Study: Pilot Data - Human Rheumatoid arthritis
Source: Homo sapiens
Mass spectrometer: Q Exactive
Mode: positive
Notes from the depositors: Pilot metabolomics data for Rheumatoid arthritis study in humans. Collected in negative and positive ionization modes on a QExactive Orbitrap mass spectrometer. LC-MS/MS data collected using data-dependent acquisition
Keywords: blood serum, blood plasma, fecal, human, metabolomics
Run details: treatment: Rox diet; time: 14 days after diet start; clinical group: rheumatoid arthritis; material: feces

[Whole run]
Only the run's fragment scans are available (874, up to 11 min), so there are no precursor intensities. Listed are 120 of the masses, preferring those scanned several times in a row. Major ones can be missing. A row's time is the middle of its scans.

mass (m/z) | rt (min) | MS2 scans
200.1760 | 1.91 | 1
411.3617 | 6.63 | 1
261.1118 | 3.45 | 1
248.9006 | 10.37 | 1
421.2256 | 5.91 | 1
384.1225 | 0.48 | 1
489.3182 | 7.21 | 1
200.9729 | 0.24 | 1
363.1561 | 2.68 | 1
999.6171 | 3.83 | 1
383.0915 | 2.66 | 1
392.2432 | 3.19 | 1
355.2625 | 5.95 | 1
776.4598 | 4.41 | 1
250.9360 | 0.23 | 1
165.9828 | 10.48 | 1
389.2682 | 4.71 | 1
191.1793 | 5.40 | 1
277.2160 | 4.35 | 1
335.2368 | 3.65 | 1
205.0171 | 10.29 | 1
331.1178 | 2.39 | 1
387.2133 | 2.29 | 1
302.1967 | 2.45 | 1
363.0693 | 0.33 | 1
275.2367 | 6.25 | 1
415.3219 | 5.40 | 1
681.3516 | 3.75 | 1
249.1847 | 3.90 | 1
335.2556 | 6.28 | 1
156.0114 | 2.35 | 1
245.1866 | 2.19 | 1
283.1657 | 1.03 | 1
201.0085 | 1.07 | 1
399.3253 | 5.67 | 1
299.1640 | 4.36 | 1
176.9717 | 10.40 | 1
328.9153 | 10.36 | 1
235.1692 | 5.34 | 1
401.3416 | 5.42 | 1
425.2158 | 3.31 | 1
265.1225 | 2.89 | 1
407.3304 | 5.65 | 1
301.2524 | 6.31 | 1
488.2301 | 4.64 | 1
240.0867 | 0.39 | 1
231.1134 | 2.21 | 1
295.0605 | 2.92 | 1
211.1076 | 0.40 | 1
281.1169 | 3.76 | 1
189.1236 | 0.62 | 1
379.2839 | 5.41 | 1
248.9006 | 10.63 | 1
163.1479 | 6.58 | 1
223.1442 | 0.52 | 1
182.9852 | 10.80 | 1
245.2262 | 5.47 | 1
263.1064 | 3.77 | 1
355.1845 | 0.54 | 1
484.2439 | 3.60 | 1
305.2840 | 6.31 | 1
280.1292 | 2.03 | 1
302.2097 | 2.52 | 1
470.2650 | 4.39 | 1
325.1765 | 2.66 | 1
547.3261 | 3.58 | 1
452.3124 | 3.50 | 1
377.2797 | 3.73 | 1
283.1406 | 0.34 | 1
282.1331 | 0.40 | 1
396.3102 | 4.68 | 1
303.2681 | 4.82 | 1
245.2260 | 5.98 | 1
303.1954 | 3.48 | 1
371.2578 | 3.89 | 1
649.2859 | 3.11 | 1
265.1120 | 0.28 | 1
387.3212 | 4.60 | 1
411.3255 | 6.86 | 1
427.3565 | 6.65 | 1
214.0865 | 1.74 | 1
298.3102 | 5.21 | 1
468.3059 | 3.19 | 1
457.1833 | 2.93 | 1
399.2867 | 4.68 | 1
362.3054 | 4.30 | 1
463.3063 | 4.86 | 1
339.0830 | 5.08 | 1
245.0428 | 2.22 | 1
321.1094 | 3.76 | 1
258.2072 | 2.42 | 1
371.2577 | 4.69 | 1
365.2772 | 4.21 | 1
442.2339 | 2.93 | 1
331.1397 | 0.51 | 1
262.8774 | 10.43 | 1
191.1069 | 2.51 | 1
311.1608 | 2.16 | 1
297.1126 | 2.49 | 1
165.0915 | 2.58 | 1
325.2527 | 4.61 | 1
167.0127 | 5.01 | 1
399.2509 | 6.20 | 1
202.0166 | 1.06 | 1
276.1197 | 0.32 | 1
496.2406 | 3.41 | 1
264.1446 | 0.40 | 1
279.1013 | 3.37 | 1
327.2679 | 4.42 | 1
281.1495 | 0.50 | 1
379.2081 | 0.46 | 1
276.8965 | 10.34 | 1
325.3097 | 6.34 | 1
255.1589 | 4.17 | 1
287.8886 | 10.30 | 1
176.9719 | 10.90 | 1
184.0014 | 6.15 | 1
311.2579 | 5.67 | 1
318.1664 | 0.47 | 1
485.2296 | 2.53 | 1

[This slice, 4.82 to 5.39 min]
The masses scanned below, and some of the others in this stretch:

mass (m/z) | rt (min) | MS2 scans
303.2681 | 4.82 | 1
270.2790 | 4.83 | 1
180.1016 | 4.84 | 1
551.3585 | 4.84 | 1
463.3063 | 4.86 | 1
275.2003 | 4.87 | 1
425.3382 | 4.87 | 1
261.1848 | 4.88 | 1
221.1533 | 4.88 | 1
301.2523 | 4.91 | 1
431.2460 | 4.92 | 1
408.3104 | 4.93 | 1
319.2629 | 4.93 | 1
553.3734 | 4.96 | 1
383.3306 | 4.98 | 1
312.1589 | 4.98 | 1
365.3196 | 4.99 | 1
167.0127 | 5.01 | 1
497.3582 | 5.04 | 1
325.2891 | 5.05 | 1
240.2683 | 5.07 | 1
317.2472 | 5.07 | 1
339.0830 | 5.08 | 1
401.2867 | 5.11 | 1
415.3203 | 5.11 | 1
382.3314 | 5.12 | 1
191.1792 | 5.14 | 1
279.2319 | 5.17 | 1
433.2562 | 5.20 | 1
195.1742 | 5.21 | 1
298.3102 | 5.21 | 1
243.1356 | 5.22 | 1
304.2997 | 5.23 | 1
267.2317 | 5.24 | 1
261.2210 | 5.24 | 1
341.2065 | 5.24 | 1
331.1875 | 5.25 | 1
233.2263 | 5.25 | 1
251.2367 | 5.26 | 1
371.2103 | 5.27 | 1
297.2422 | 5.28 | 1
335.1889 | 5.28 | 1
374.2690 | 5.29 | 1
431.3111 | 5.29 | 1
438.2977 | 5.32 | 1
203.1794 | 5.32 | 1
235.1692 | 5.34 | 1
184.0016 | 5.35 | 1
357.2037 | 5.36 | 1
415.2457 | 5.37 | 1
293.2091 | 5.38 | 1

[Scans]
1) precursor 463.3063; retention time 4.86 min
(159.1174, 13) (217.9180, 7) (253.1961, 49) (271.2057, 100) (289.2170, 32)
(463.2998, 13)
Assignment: C27H43O6+; most likely C27H42O6 as [M+H]+. No structure assigned.
Annotated peaks: m/z 289.2170 C19H29O2+ (loss of C8H14O4); m/z 271.2057 C19H27O+ (loss of C8H16O5); m/z 253.1961 C19H25+; m/z 159.1174 C12H15+

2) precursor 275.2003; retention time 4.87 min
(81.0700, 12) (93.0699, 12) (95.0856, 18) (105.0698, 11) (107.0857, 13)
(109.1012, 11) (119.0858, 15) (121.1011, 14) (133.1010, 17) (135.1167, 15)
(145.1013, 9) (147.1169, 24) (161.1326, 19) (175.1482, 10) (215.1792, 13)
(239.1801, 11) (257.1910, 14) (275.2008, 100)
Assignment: The ion is C18H27O2+. Likely class: Fatty Acyls.
Annotated peaks: m/z 275.2008 C18H27O2+ precursor; m/z 257.1910 C18H25O+ (loss of H2O); m/z 239.1801 C18H23+ (loss of 2 H2O); m/z 215.1792 C16H23+ (loss of C2H4O2); m/z 175.1482 C13H19+ (loss of C5H8O2); m/z 161.1326 C12H17+ (loss of C6H10O2); m/z 147.1169 C11H15+ (loss of C7H12O2); m/z 145.1013 C11H13+ (loss of C7H14O2); m/z 135.1167 C10H15+ (loss of C8H12O2); m/z 133.1010 C10H13+ (loss of C8H14O2); m/z 121.1011 C9H13+ (loss of C9H14O2); m/z 119.0858 C9H11+ (loss of C9H16O2); m/z 109.1012 C8H13+ (loss of C10H14O2); m/z 107.0857 C8H11+ (loss of C10H16O2); m/z 105.0698 C8H9+ (loss of C10H18O2); m/z 95.0856 C7H11+ (loss of C11H16O2); m/z 93.0699 C7H9+ (loss of C11H18O2); m/z 81.0700 C6H9+ (loss of C12H18O2)

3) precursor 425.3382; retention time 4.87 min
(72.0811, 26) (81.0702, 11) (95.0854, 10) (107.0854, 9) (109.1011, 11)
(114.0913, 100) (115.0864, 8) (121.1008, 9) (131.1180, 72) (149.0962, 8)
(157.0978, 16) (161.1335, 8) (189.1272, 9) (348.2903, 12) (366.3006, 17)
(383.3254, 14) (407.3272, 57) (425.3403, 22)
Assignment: Ion C24H45N2O4+; neutral C24H44N2O4, RDBE 4; structure open.
Annotated peaks: m/z 425.3403 C24H45N2O4+ precursor; m/z 407.3272 C24H43N2O3+ (loss of H2O); m/z 383.3254 C22H43N2O3+ (loss of C2H2O); m/z 366.3006 C22H40NO3+ (loss of C2H5NO); m/z 348.2903 C22H38NO2+ (loss of C2H7NO2); m/z 189.1272 C13H17O+; m/z 161.1335 C12H17+; m/z 157.0978 C7H13N2O2+; m/z 149.0962 C10H13O+; m/z 131.1180 C6H15N2O+; m/z 121.1008 C9H13+; m/z 115.0864 C5H11N2O+; m/z 114.0913 C6H12NO+; m/z 109.1011 C8H13+; m/z 107.0854 C8H11+; m/z 95.0854 C7H11+; m/z 81.0702 C6H9+; m/z 72.0811 C4H10N+

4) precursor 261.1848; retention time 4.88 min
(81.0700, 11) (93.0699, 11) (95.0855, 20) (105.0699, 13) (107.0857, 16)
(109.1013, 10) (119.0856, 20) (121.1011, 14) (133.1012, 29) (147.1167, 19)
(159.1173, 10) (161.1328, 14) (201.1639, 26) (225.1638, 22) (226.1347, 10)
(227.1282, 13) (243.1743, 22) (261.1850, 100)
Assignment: The ion is C17H25O2+.
Annotated peaks: m/z 261.1850 C17H25O2+ precursor; m/z 243.1743 C17H23O+ (loss of H2O); m/z 225.1638 C17H21+ (loss of 2 H2O); m/z 201.1639 C15H21+ (loss of C2H4O2); m/z 161.1328 C12H17+ (loss of C5H8O2); m/z 159.1173 C12H15+ (loss of C5H10O2); m/z 147.1167 C11H15+ (loss of C6H10O2); m/z 133.1012 C10H13+ (loss of C7H12O2); m/z 121.1011 C9H13+ (loss of C8H12O2); m/z 119.0856 C9H11+ (loss of C8H14O2); m/z 109.1013 C8H13+ (loss of C9H12O2); m/z 107.0857 C8H11+ (loss of C9H14O2); m/z 105.0699 C8H9+ (loss of C9H16O2); m/z 95.0855 C7H11+ (loss of C10H14O2); m/z 93.0699 C7H9+ (loss of C10H16O2); m/z 81.0700 C6H9+ (loss of C11H16O2)

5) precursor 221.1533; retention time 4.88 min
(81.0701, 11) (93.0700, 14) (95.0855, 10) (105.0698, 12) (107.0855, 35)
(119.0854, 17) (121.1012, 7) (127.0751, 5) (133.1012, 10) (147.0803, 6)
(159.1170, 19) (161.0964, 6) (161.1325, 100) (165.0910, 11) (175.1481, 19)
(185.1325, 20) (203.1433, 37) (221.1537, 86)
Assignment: The ion is C14H21O2+.
Annotated peaks: m/z 221.1537 C14H21O2+ precursor; m/z 203.1433 C14H19O+ (loss of H2O); m/z 185.1325 C14H17+ (loss of 2 H2O); m/z 175.1481 C13H19+ (loss of CH2O2); m/z 165.0910 C10H13O2+ (loss of C4H8); m/z 161.1325 C12H17+ (loss of C2H4O2); m/z 161.0964 C11H13O+ (loss of C3H8O); m/z 159.1170 C12H15+ (loss of C2H6O2); m/z 147.0803 C10H11O+ (loss of C4H10O); m/z 133.1012 C10H13+ (loss of C4H8O2); m/z 127.0751 C7H11O2+ (loss of C7H10); m/z 121.1012 C9H13+ (loss of C5H8O2); m/z 119.0854 C9H11+ (loss of C5H10O2); m/z 107.0855 C8H11+ (loss of C6H10O2); m/z 105.0698 C8H9+ (loss of C6H12O2); m/z 95.0855 C7H11+ (loss of C7H10O2); m/z 93.0700 C7H9+ (loss of C7H12O2); m/z 81.0701 C6H9+ (loss of C8H12O2)

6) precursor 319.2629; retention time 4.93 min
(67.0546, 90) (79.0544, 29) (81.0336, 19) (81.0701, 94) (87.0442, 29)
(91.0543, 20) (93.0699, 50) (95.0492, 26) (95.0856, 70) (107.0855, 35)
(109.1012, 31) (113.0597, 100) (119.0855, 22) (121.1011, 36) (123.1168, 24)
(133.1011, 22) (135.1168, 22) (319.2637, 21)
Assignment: The ion is C21H35O2+.
Annotated peaks: m/z 319.2637 C21H35O2+ precursor; m/z 135.1168 C10H15+ (loss of C11H20O2); m/z 133.1011 C10H13+ (loss of C11H22O2); m/z 123.1168 C9H15+ (loss of C12H20O2); m/z 121.1011 C9H13+ (loss of C12H22O2); m/z 119.0855 C9H11+; m/z 113.0597 C6H9O2+; m/z 109.1012 C8H13+; m/z 107.0855 C8H11+; m/z 95.0856 C7H11+; m/z 95.0492 C6H7O+; m/z 93.0699 C7H9+; m/z 91.0543 C7H7+; m/z 87.0442 C4H7O2+; m/z 81.0701 C6H9+; m/z 81.0336 C5H5O+; m/z 79.0544 C6H7+; m/z 67.0546 C5H7+

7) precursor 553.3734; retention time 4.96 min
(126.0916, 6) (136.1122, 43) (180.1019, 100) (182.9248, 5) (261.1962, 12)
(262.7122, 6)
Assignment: Small ions: 136.1122 C9H14N+, 126.0916 C7H12NO+. No formula scored well. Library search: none.

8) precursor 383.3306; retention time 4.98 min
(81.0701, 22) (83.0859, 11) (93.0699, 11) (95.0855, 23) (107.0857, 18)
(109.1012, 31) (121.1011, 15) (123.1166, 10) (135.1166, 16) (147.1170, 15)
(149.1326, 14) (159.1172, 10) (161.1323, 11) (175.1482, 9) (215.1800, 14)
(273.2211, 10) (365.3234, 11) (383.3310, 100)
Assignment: The ion is C27H43O+.
Annotated peaks: m/z 383.3310 C27H43O+ precursor; m/z 273.2211 C19H29O+ (loss of C8H14); m/z 215.1800 C16H23+ (loss of C11H20O); m/z 175.1482 C13H19+; m/z 161.1323 C12H17+; m/z 159.1172 C12H15+; m/z 149.1326 C11H17+; m/z 147.1170 C11H15+; m/z 135.1166 C10H15+; m/z 123.1166 C9H15+; m/z 121.1011 C9H13+; m/z 109.1012 C8H13+; m/z 107.0857 C8H11+; m/z 95.0855 C7H11+; m/z 93.0699 C7H9+; m/z 83.0859 C6H11+; m/z 81.0701 C6H9+

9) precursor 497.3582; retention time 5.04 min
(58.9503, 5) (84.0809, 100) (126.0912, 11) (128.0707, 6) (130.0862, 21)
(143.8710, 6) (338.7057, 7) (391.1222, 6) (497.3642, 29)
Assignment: The ion is C27H49N2O6+.
Annotated peaks: m/z 497.3642 C27H49N2O6+ precursor; m/z 130.0862 C6H12NO2+; m/z 128.0707 C6H10NO2+; m/z 126.0912 C7H12NO+; m/z 84.0809 C5H10N+

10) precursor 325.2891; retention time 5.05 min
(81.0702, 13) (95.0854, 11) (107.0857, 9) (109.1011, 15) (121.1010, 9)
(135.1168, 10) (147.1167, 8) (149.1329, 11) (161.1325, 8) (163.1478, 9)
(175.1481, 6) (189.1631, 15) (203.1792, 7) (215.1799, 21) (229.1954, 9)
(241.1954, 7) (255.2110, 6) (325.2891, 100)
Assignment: The ion is C24H37+.
Annotated peaks: m/z 325.2891 C24H37+ precursor; m/z 255.2110 C19H27+ (loss of C5H10); m/z 241.1954 C18H25+ (loss of C6H12); m/z 229.1954 C17H25+ (loss of C7H12); m/z 215.1799 C16H23+ (loss of C8H14); m/z 203.1792 C15H23+ (loss of C9H14); m/z 189.1631 C14H21+ (loss of C10H16); m/z 175.1481 C13H19+ (loss of C11H18); m/z 163.1478 C12H19+ (loss of C12H18); m/z 161.1325 C12H17+ (loss of C12H20); m/z 149.1329 C11H17+ (loss of C13H20); m/z 147.1167 C11H15+ (loss of C13H22); m/z 135.1168 C10H15+ (loss of C14H22); m/z 121.1010 C9H13+; m/z 109.1011 C8H13+; m/z 107.0857 C8H11+; m/z 95.0854 C7H11+; m/z 81.0702 C6H9+

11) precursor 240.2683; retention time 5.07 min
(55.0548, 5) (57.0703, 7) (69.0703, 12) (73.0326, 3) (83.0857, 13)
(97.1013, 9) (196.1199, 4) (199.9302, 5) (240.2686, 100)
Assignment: The ion is C16H34N+.
Annotated peaks: m/z 240.2686 C16H34N+ precursor; m/z 97.1013 C7H13+ (loss of C9H21N); m/z 83.0857 C6H11+ (loss of C10H23N); m/z 69.0703 C5H9+ (loss of C11H25N); m/z 57.0703 C4H9+ (loss of C12H25N); m/z 55.0548 C4H7+ (loss of C12H27N)

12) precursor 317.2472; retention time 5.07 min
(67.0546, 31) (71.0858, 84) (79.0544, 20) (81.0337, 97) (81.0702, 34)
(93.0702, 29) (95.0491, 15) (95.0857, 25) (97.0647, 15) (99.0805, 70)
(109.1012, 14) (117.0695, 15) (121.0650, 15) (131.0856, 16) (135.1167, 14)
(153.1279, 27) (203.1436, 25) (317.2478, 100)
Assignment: The ion is C21H33O2+.
Annotated peaks: m/z 317.2478 C21H33O2+ precursor; m/z 203.1436 C14H19O+ (loss of C7H14O); m/z 153.1279 C10H17O+ (loss of C11H16O); m/z 135.1167 C10H15+ (loss of C11H18O2); m/z 131.0856 C10H11+ (loss of C11H22O2); m/z 121.0650 C8H9O+ (loss of C13H24O); m/z 117.0695 C9H9+; m/z 109.1012 C8H13+; m/z 99.0805 C6H11O+; m/z 97.0647 C6H9O+; m/z 95.0857 C7H11+; m/z 95.0491 C6H7O+; m/z 93.0702 C7H9+; m/z 81.0702 C6H9+; m/z 81.0337 C5H5O+; m/z 79.0544 C6H7+; m/z 71.0858 C5H11+; m/z 67.0546 C5H7+

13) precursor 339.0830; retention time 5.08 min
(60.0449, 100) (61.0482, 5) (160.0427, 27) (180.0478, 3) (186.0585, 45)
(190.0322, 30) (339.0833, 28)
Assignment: C15H19N2O3S2+; most likely C15H18N2O3S2 as [M+H]+. No structure assigned.
Chance of each structure for C15H18N2O3S2 [M+H]+: Thiazostatin B, CN1C(C2CSC(c3ccccc3O)=N2)SCC1(C)C(=O)O 18%; Pyochelin Methyl Ester, COC(=O)C1CSC(C2CSC(c3ccccc3O)=N2)N1C 16%; CCN1C(C(=O)O)CSC1C1CSC(c2ccccc2O)=N1 3%; something else 63%
Annotated peaks: m/z 339.0833 C15H19N2O3S2+ precursor; m/z 190.0322 C10H8NOS+ (loss of C5H11NO2S); m/z 186.0585 C8H12NO2S+ (loss of C7H7NOS); m/z 160.0427 C6H10NO2S+ (loss of C9H9NOS); m/z 60.0449 C2H6NO+

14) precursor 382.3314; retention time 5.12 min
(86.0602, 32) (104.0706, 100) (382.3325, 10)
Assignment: C23H44NO3+; most likely C23H43NO3 as [M+H]+. No structure assigned.
Annotated peaks: m/z 382.3325 C23H44NO3+ precursor; m/z 104.0706 C4H10NO2+; m/z 86.0602 C4H8NO+

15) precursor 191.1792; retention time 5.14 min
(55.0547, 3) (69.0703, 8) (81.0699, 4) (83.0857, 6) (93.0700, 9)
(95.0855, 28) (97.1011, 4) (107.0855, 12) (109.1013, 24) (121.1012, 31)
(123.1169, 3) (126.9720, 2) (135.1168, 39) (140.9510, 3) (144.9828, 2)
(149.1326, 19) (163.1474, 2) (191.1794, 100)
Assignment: The ion is C14H23+.
Annotated peaks: m/z 191.1794 C14H23+ precursor; m/z 163.1474 C12H19+ (loss of C2H4); m/z 149.1326 C11H17+ (loss of C3H6); m/z 135.1168 C10H15+ (loss of C4H8); m/z 123.1169 C9H15+ (loss of C5H8); m/z 121.1012 C9H13+ (loss of C5H10); m/z 109.1013 C8H13+ (loss of C6H10); m/z 107.0855 C8H11+ (loss of C6H12); m/z 97.1011 C7H13+ (loss of C7H10); m/z 95.0855 C7H11+ (loss of C7H12); m/z 93.0700 C7H9+ (loss of C7H14); m/z 83.0857 C6H11+ (loss of C8H12); m/z 81.0699 C6H9+ (loss of C8H14); m/z 69.0703 C5H9+ (loss of C9H14); m/z 55.0547 C4H7+ (loss of C10H16)

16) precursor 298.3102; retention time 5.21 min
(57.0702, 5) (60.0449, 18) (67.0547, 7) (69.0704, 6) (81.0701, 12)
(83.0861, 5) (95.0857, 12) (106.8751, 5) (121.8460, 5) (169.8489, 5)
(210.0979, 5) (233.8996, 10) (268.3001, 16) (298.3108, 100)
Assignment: The ion is C19H40NO+.
Annotated peaks: m/z 298.3108 C19H40NO+ precursor; m/z 268.3001 C18H38N+ (loss of CH2O); m/z 95.0857 C7H11+; m/z 83.0861 C6H11+; m/z 81.0701 C6H9+; m/z 69.0704 C5H9+; m/z 67.0547 C5H7+; m/z 60.0449 C2H6NO+; m/z 57.0702 C4H9+

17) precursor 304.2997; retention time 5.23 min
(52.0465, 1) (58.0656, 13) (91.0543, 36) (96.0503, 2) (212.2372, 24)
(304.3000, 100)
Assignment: [M]+ of C21H38N: Benzododecinium, CCCCCCCCCCCC[N+](C)(C)Cc1ccccc1, or an isomer much like it.
Annotated peaks: m/z 304.3000 C21H38N+ precursor; m/z 212.2372 C14H30N+ (loss of C7H8); m/z 91.0543 C7H7+; m/z 58.0656 C3H8N+

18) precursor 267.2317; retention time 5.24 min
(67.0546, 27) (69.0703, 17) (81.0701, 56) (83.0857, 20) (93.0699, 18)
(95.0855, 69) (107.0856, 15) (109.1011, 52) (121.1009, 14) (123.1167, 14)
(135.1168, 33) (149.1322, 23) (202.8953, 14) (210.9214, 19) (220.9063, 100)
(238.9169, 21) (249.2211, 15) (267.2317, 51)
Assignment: The ion is C17H31O2+.
Annotated peaks: m/z 267.2317 C17H31O2+ precursor; m/z 249.2211 C17H29O+ (loss of H2O); m/z 149.1322 C11H17+ (loss of C6H14O2); m/z 135.1168 C10H15+ (loss of C7H16O2); m/z 123.1167 C9H15+ (loss of C8H16O2); m/z 121.1009 C9H13+ (loss of C8H18O2); m/z 109.1011 C8H13+ (loss of C9H18O2); m/z 107.0856 C8H11+ (loss of C9H20O2); m/z 95.0855 C7H11+ (loss of C10H20O2); m/z 93.0699 C7H9+ (loss of C10H22O2); m/z 83.0857 C6H11+ (loss of C11H20O2); m/z 81.0701 C6H9+ (loss of C11H22O2); m/z 69.0703 C5H9+ (loss of C12H22O2); m/z 67.0546 C5H7+

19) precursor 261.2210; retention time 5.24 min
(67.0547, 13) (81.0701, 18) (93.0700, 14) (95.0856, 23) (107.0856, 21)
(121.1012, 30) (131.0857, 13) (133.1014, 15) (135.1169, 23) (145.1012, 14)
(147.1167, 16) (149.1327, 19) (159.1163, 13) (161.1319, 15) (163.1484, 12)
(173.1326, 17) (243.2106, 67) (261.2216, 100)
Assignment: The ion is C18H29O+.
Annotated peaks: m/z 261.2216 C18H29O+ precursor; m/z 243.2106 C18H27+ (loss of H2O); m/z 173.1326 C13H17+ (loss of C5H12O); m/z 163.1484 C12H19+ (loss of C6H10O); m/z 161.1319 C12H17+ (loss of C6H12O); m/z 159.1163 C12H15+ (loss of C6H14O); m/z 149.1327 C11H17+ (loss of C7H12O); m/z 147.1167 C11H15+ (loss of C7H14O); m/z 145.1012 C11H13+ (loss of C7H16O); m/z 135.1169 C10H15+ (loss of C8H14O); m/z 133.1014 C10H13+ (loss of C8H16O); m/z 131.0857 C10H11+ (loss of C8H18O); m/z 121.1012 C9H13+ (loss of C9H16O); m/z 107.0856 C8H11+ (loss of C10H18O); m/z 95.0856 C7H11+ (loss of C11H18O); m/z 93.0700 C7H9+ (loss of C11H20O); m/z 81.0701 C6H9+ (loss of C12H20O); m/z 67.0547 C5H7+ (loss of C13H22O)

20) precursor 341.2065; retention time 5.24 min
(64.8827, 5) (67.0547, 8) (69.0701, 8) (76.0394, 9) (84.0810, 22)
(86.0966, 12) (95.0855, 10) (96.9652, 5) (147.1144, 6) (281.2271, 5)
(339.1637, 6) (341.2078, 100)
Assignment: Small ions: 95.0855 C7H11+, 86.0966 C5H12N+, 84.0810 C5H10N+, 76.0394 C2H6NO2+, 69.0701 C5H9+, 67.0547 C5H7+. Possible markers: 86.0966 (leucine or isoleucine immonium), 84.0810 (lysine or pipecolate immonium). Tentative formulas, best first: C17H29N2O5+, score 0.38. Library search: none.

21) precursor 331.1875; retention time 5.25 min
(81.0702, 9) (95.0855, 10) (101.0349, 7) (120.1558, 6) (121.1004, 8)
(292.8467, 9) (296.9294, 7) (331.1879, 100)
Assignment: C18H28NaO4+; most likely C18H28O4 as [M+Na]+. No structure assigned.

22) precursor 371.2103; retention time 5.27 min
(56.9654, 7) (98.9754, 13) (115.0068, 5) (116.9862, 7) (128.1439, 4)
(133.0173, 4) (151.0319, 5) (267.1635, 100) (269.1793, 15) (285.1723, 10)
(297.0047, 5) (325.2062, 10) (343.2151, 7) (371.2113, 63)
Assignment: Neutral losses: CH2O2 to 325.2062. Tentative formulas, best first: C17H31N4O3S+, score 0.24; C16H37O5P2+, score 0.20. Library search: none.

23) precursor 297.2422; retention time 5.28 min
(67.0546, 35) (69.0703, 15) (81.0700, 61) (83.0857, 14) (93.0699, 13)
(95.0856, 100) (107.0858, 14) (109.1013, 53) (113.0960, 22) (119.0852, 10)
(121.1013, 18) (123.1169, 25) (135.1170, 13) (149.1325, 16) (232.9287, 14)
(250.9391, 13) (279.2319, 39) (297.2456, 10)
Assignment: The ion is C18H33O3+.
Annotated peaks: m/z 297.2456 C18H33O3+ precursor; m/z 279.2319 C18H31O2+ (loss of H2O); m/z 149.1325 C11H17+ (loss of C7H16O3); m/z 135.1170 C10H15+ (loss of C8H18O3); m/z 123.1169 C9H15+ (loss of C9H18O3); m/z 121.1013 C9H13+ (loss of C9H20O3); m/z 119.0852 C9H11+; m/z 113.0960 C7H13O+ (loss of C11H20O2); m/z 109.1013 C8H13+ (loss of C10H20O3); m/z 107.0858 C8H11+ (loss of C10H22O3); m/z 95.0856 C7H11+; m/z 93.0699 C7H9+; m/z 83.0857 C6H11+; m/z 81.0700 C6H9+; m/z 69.0703 C5H9+; m/z 67.0546 C5H7+

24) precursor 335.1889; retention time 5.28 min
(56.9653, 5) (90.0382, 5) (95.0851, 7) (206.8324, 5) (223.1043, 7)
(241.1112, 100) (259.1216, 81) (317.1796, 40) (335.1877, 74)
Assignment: Neutral losses: H2O to 317.1796. Small ions: 95.0851 C7H11+. No formula scored well. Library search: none.

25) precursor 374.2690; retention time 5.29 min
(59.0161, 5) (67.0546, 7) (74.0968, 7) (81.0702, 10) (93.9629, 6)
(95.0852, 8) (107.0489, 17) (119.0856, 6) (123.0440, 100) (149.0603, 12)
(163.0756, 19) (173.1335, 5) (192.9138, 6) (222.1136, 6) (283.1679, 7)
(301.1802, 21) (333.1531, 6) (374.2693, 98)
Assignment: The ion is C23H36NO3+. Likely class: Phenols.
Annotated peaks: m/z 374.2693 C23H36NO3+ precursor; m/z 301.1802 C19H25O3+ (loss of C4H11N); m/z 163.0756 C10H11O2+; m/z 149.0603 C9H9O2+; m/z 123.0440 C7H7O2+; m/z 119.0856 C9H11+; m/z 107.0489 C7H7O+; m/z 95.0852 C7H11+; m/z 81.0702 C6H9+; m/z 74.0968 C4H12N+; m/z 67.0546 C5H7+

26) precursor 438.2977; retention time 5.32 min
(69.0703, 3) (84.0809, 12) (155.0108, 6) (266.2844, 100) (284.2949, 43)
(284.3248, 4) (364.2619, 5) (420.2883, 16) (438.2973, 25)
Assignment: LPE O-16:1, C21H44NO6P, [M+H]+ (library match).
Annotated peaks: m/z 438.2973 C21H45NO6P+ precursor; m/z 420.2883 C21H43NO5P+ (loss of H2O); m/z 364.2619 C18H39NO4P+ (loss of C3H6O2); m/z 284.2949 C18H38NO+ (loss of C3H7O5P); m/z 266.2844 C18H36N+ (loss of C3H9O6P); m/z 155.0108 C3H8O5P+; m/z 84.0809 C5H10N+

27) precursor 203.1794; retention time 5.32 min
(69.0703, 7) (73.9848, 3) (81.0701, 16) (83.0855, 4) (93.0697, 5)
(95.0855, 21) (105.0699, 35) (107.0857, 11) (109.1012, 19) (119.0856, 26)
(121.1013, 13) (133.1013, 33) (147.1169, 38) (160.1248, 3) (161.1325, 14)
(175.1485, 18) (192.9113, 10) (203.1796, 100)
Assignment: The ion is C15H23+.
Annotated peaks: m/z 203.1796 C15H23+ precursor; m/z 175.1485 C13H19+ (loss of C2H4); m/z 161.1325 C12H17+ (loss of C3H6); m/z 147.1169 C11H15+ (loss of C4H8); m/z 133.1013 C10H13+ (loss of C5H10); m/z 121.1013 C9H13+ (loss of C6H10); m/z 119.0856 C9H11+ (loss of C6H12); m/z 109.1012 C8H13+ (loss of C7H10); m/z 107.0857 C8H11+ (loss of C7H12); m/z 105.0699 C8H9+ (loss of C7H14); m/z 95.0855 C7H11+ (loss of C8H12); m/z 93.0697 C7H9+ (loss of C8H14); m/z 83.0855 C6H11+ (loss of C9H12); m/z 81.0701 C6H9+ (loss of C9H14); m/z 69.0703 C5H9+ (loss of C10H14)

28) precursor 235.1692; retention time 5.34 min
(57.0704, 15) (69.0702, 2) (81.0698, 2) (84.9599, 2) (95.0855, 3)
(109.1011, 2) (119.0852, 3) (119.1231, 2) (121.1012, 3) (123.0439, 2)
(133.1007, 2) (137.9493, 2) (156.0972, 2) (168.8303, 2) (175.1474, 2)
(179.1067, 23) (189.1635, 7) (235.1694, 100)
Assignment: The ion is C15H23O2+.
Annotated peaks: m/z 235.1694 C15H23O2+ precursor; m/z 189.1635 C14H21+ (loss of CH2O2); m/z 179.1067 C11H15O2+ (loss of C4H8); m/z 175.1474 C13H19+ (loss of C2H4O2); m/z 133.1007 C10H13+ (loss of C5H10O2); m/z 123.0439 C7H7O2+ (loss of C8H16); m/z 121.1012 C9H13+ (loss of C6H10O2); m/z 119.0852 C9H11+ (loss of C6H12O2); m/z 109.1011 C8H13+ (loss of C7H10O2); m/z 95.0855 C7H11+ (loss of C8H12O2); m/z 81.0698 C6H9+ (loss of C9H14O2); m/z 69.0702 C5H9+ (loss of C10H14O2); m/z 57.0704 C4H9+ (loss of C11H14O2)

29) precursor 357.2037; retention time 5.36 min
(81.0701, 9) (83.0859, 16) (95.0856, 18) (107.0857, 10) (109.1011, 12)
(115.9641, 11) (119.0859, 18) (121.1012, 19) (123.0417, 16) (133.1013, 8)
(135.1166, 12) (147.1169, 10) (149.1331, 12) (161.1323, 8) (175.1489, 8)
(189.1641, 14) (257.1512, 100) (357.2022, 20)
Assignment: C20H30NaO4+; most likely C20H30O4 as [M+Na]+. No structure assigned.
Chance of each structure for C20H30O4 [M+Na]+: CC=C(C)C(=O)OC1C=C(C(=O)O)CCC=C(C)CCCC1(C)C 23%; Lapidine, CC=C(C)C(=O)OC1CC(C)=CC(=O)C2(C)CCC(O)(C(C)C)C12 8%; something else 69%
Annotated peaks: m/z 357.2022 C20H30NaO4+ precursor; m/z 257.1512 C15H22NaO2+ (loss of C5H8O2); m/z 189.1641 C14H21+ (loss of C6H9NaO4); m/z 175.1489 C13H19+ (loss of C7H11NaO4); m/z 161.1323 C12H17+ (loss of C8H13NaO4); m/z 149.1331 C11H17+; m/z 147.1169 C11H15+; m/z 135.1166 C10H15+; m/z 133.1013 C10H13+; m/z 123.0417 C5H8NaO2+; m/z 121.1012 C9H13+; m/z 119.0859 C9H11+; m/z 109.1011 C8H13+; m/z 107.0857 C8H11+; m/z 95.0856 C7H11+; m/z 83.0859 C6H11+; m/z 81.0701 C6H9+

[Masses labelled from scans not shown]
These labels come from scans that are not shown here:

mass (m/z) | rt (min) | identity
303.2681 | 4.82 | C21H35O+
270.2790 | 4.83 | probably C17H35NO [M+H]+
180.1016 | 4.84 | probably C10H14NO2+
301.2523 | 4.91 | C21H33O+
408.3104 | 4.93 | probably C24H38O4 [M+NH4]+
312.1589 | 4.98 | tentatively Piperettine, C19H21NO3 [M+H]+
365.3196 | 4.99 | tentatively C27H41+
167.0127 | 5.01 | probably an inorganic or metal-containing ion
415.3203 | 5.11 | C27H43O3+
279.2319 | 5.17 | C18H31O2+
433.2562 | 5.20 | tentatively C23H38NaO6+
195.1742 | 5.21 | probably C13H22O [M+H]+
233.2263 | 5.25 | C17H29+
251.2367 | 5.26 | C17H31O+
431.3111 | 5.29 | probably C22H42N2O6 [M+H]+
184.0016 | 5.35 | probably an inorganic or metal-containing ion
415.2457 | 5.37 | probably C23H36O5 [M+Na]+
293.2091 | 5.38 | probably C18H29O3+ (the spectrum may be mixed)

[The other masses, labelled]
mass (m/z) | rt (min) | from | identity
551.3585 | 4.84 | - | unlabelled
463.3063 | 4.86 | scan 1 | probably C27H42O6 [M+H]+
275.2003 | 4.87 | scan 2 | C18H27O2+
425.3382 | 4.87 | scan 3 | C24H45N2O4+
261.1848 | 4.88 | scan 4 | C17H25O2+
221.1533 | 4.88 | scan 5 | C14H21O2+
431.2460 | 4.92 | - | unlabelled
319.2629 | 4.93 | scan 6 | C21H35O2+
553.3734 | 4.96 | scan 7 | unlabelled
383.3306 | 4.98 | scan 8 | C27H43O+
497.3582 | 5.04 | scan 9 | C27H49N2O6+
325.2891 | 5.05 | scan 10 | C24H37+
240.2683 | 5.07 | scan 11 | C16H34N+
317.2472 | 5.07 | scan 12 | C21H33O2+
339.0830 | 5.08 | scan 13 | probably C15H18N2O3S2 [M+H]+
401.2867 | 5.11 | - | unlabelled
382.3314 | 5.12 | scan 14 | probably C23H43NO3 [M+H]+
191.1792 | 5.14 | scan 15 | C14H23+
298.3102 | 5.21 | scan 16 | C19H40NO+
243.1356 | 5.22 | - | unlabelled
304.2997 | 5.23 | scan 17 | Benzododecinium or an isomer, C21H38N [M]+, usually a lab contaminant
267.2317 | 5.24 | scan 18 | C17H31O2+
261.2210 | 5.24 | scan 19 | C18H29O+
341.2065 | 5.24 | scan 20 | unlabelled
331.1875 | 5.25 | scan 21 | probably C18H28O4 [M+Na]+
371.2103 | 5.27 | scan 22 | unlabelled
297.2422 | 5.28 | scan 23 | C18H33O3+
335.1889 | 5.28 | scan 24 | unlabelled
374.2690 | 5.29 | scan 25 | C23H36NO3+
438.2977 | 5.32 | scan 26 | putatively LPE O-16:1, C21H44NO6P [M+H]+
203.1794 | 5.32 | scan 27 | C15H23+
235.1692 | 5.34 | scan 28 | C15H23O2+
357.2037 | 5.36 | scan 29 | probably C20H30O4 [M+Na]+